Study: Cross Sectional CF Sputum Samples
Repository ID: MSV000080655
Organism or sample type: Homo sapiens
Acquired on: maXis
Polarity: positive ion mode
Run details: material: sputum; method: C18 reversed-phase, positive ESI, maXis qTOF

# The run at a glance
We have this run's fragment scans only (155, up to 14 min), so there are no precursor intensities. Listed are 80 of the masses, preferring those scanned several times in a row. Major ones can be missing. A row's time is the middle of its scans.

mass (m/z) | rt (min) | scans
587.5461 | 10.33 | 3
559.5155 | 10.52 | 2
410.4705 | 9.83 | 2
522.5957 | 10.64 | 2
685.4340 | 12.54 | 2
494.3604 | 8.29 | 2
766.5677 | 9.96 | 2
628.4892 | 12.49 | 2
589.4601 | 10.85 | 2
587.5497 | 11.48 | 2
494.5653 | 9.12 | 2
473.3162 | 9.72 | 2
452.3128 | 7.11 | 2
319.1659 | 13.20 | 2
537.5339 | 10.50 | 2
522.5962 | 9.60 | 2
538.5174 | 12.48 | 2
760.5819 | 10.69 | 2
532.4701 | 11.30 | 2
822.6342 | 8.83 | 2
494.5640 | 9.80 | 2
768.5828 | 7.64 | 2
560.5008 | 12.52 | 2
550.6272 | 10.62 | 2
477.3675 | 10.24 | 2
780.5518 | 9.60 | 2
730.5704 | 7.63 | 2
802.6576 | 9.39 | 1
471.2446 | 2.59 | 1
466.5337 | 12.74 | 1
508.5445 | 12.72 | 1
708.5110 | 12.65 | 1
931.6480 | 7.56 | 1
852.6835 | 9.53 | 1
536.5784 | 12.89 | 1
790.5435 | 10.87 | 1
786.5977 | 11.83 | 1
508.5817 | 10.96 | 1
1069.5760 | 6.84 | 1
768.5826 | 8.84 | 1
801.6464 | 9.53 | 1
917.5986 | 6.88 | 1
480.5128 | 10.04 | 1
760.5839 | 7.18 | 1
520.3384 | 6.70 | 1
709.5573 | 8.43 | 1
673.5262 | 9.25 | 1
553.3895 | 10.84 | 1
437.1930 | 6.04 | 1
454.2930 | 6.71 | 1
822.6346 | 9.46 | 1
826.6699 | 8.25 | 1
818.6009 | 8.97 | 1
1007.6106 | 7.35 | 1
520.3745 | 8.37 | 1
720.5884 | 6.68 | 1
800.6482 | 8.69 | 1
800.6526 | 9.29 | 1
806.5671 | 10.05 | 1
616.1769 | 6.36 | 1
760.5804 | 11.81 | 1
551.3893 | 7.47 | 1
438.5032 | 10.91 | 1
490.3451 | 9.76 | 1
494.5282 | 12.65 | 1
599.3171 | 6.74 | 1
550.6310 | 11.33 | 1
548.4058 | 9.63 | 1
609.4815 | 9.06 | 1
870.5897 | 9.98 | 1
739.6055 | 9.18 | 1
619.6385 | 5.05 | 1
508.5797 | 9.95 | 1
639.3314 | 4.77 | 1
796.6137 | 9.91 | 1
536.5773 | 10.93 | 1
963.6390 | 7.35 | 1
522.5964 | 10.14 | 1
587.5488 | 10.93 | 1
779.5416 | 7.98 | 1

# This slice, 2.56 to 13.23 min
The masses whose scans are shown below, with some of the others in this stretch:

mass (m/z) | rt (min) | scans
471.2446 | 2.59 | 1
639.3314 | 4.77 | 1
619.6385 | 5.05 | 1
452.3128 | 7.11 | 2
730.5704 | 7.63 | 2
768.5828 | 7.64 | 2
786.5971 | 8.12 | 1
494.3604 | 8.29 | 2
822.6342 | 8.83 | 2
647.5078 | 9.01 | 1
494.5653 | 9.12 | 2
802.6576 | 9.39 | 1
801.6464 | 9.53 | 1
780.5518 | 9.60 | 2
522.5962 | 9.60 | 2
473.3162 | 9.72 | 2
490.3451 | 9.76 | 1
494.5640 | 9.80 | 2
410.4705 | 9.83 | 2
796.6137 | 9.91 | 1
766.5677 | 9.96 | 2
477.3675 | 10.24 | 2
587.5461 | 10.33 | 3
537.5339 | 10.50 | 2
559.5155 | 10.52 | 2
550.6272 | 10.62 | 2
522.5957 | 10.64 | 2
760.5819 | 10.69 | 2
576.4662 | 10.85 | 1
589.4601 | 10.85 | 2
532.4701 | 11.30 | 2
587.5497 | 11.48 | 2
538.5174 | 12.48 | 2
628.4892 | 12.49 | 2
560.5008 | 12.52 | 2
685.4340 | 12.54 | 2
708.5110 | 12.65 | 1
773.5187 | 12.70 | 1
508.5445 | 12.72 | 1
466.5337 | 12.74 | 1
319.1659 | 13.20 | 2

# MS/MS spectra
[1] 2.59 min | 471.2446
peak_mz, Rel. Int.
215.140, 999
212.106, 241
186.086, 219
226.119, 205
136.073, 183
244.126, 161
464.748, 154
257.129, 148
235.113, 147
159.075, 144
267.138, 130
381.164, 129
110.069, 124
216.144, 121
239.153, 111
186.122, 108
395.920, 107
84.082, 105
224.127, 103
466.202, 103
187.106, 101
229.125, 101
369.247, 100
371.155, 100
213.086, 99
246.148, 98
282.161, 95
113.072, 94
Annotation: Fragments with one fitting formula: 113.072 C5H9N2O+.

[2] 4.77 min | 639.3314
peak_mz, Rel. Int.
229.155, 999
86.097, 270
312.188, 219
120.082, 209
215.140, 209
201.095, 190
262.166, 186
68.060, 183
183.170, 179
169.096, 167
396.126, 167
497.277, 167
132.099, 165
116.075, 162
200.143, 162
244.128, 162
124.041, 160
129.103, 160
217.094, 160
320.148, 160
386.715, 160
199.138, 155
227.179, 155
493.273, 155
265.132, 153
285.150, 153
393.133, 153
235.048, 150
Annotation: Assigned ions: 396.126 C23H15FN5O+, 215.140 C8H16FN6+, 120.082 C5H11FNO+, 86.097 C5H12N+. Formula only (level 4): C34H39FN10O2, [M+H]+.

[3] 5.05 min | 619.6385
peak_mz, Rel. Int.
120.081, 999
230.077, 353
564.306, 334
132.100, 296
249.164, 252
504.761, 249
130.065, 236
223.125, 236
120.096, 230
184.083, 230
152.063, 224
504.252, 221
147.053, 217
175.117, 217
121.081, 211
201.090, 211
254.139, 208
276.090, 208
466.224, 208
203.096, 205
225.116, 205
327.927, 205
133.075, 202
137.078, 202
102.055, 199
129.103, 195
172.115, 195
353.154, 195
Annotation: Fragments with one fitting formula: 130.065 C9H8N+, 129.103 C6H13N2O+, 120.081 C8H10N+, 102.055 C4H8NO2+. Possible markers: 130.065 (indole methylene), 120.081 (phenylalanine immonium).

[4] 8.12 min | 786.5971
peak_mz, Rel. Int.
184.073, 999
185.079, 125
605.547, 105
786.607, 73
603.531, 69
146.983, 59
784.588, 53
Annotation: Composition C44H85NO8P+; not identified further. Estimated probability 0.98. Likely class: Glycerophospholipids.

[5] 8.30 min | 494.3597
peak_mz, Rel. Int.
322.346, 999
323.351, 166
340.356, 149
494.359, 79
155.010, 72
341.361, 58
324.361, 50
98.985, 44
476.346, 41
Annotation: Fragment formulas: 340.356 C22H46NO+, 324.361 C22H46N+, 322.346 C22H44N+, 155.010 C3H8O5P+. Lipid LPE O-20:1 (C25H52NO6P, [M+H]+); chains and positions are not fixed. Estimated probability 0.91.

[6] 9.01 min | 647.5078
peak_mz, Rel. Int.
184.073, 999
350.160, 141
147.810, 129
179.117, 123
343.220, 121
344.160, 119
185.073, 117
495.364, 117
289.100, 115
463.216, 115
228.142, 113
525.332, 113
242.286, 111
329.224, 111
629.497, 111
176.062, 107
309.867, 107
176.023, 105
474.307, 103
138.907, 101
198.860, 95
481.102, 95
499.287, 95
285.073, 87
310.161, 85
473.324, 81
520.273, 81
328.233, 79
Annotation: Level 3: SM 30:1;O2 | C35H71N2O6P | [M+H]+. Only the total of carbons and double bonds is known.

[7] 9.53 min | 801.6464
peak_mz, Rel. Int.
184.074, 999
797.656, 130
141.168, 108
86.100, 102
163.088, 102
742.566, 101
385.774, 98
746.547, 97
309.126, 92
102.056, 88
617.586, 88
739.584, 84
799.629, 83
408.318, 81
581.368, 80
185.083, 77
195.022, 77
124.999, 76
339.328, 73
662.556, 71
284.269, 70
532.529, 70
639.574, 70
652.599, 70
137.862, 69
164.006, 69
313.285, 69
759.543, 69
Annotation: Fragments: 339.328 C22H43O2+, 313.285 C18H37N2O2+, 102.056 C4H8NO2+. Best ion formula, uncertain: C45H90N2O7P+. Estimated probability 0.75.

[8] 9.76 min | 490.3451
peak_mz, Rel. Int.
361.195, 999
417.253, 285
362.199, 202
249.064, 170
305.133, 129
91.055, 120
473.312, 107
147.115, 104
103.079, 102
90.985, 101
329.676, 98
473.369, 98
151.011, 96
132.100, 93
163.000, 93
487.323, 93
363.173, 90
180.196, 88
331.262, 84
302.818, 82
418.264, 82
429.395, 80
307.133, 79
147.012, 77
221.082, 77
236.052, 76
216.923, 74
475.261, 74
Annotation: Best ion formula, uncertain: C29H49NO3P+. This scan alone may not settle the call.

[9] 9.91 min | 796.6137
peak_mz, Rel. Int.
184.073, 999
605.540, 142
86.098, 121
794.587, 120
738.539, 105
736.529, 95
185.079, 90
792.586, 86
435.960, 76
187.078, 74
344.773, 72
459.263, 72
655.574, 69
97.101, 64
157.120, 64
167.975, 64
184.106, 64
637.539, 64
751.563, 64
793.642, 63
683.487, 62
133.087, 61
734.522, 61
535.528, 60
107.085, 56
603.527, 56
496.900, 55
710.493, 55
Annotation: Fragments with one fitting formula: 133.087 C6H13O3+, 97.101 C7H13+.

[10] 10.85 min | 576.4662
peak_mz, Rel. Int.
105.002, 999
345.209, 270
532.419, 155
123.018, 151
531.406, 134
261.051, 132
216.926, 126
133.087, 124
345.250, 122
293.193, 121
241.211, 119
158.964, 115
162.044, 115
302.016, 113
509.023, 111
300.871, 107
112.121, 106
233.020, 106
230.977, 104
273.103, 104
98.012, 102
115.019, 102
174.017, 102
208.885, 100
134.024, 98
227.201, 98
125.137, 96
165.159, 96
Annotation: Best ion formula, uncertain: C32H66NO5S+.

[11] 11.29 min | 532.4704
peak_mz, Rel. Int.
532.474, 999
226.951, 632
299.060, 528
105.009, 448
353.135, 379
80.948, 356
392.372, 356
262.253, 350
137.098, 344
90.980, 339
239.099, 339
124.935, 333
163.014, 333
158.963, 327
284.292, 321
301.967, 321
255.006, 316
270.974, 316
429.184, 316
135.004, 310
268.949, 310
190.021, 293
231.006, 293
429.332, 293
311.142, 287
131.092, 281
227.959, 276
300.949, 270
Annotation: Best ion formula, uncertain: C32H63NNaO3+. This ion alone may not settle the call. Much of the strong signal is not assigned to this ion.

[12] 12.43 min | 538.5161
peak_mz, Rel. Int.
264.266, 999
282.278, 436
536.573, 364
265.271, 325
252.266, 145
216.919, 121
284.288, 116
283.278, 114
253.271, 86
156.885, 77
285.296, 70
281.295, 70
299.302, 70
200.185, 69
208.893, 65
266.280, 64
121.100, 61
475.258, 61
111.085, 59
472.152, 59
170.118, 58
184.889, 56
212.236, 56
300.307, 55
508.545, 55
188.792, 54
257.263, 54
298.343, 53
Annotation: Fragments: 282.278 C18H36NO+, 121.100 C9H13+. Fragments are those of a ceramide. Mass fits Cer 18:1;O2/16:0, C34H67NO3, as [M+H]+.

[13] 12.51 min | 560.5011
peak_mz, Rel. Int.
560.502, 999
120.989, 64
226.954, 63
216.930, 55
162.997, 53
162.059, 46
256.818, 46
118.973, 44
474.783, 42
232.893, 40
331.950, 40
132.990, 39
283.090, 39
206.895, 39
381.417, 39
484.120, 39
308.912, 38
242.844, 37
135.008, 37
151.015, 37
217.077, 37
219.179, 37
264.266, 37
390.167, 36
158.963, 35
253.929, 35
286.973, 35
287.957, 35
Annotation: Elutes with scan 12, and together they fit one molecule, C34H67NO3, as [M+H]+ there and [M+Na]+ here. So this ion is probably C34H67NNaO3+.

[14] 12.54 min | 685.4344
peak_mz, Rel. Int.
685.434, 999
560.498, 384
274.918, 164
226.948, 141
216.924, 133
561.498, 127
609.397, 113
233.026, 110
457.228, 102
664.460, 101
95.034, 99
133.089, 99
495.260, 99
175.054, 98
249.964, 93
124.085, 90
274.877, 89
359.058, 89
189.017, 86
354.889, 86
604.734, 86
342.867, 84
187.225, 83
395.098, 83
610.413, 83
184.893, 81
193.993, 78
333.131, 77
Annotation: Composition C42H63NaO4P+; not identified further. This ion alone may not settle the call.

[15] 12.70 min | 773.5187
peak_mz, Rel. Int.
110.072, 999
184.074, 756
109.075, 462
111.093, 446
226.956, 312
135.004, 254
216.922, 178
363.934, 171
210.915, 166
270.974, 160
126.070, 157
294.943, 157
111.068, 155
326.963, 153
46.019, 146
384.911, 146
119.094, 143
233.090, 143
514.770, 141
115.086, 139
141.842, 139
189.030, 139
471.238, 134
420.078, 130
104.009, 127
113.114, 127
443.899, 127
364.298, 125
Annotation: Fragments with one fitting formula: 115.086 C5H11N2O+, 109.075 C6H9N2+.

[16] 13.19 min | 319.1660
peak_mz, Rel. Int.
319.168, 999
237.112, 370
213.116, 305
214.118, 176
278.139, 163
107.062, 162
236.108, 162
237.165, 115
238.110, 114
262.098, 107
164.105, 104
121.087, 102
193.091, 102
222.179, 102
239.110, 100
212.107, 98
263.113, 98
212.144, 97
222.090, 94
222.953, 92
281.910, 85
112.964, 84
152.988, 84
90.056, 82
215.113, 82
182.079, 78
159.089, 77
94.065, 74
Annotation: Fragments with one fitting formula: 94.065 C6H8N+.

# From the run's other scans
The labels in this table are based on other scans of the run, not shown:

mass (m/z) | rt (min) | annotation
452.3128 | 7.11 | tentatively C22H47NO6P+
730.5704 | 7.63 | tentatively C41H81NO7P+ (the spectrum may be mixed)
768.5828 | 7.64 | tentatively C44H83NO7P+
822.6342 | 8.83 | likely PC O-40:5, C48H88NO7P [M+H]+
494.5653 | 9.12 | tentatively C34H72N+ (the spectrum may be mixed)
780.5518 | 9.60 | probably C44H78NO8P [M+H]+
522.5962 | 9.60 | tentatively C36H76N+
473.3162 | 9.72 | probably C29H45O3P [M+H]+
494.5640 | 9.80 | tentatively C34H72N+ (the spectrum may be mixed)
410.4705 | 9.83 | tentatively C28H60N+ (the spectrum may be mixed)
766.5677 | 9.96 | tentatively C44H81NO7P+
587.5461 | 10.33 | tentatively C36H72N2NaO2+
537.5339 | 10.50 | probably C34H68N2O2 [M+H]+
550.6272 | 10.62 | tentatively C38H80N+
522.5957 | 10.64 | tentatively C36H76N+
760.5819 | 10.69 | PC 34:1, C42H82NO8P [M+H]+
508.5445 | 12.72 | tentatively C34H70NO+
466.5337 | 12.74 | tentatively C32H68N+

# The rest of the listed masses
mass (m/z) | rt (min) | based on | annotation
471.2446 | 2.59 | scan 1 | unknown
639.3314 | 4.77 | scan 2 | probably C34H39FN10O2 [M+H]+
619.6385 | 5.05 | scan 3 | unknown
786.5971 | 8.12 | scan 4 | C44H85NO8P+
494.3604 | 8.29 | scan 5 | LPE O-20:1, C25H52NO6P [M+H]+
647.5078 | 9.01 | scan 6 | SM 30:1;O2, C35H71N2O6P [M+H]+
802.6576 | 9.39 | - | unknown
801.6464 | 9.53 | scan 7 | tentatively C45H90N2O7P+
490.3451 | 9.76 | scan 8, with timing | probably [M+NH4]+ of the molecule that gives 473.3162 (C29H45O3P)
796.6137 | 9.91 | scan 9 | unknown
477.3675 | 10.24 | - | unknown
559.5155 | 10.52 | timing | probably [M+Na]+ of the molecule that gives 537.5339 (C34H68N2O2)
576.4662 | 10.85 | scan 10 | tentatively C32H66NO5S+
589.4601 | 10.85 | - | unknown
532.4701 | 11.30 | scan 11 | tentatively C32H63NNaO3+ (the spectrum may be mixed)
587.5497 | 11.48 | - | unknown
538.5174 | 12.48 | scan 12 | Cer 18:1;O2/16:0, C34H67NO3 [M+H]+
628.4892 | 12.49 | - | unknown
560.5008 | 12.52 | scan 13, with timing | probably [M+Na]+ of the molecule that gives 538.5174 (Cer 18:1;O2/16:0)
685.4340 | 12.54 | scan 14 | probably C42H63NaO4P+
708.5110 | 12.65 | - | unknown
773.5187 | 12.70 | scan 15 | unknown
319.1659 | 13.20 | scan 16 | unknown

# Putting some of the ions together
- At 9.72 min, 2 masses probably come from one molecule, C29H45O3P: 473.3162 [M+H]+ and 490.3451 [M+NH4]+.
- At 10.50 min, 2 masses probably come from one molecule, C34H68N2O2: 537.5339 [M+H]+ and 559.5155 [M+Na]+.
- At 12.48 min, 2 masses probably come from one molecule, Cer 18:1;O2/16:0 (C34H67NO3): 538.5174 [M+H]+ and 560.5008 [M+Na]+.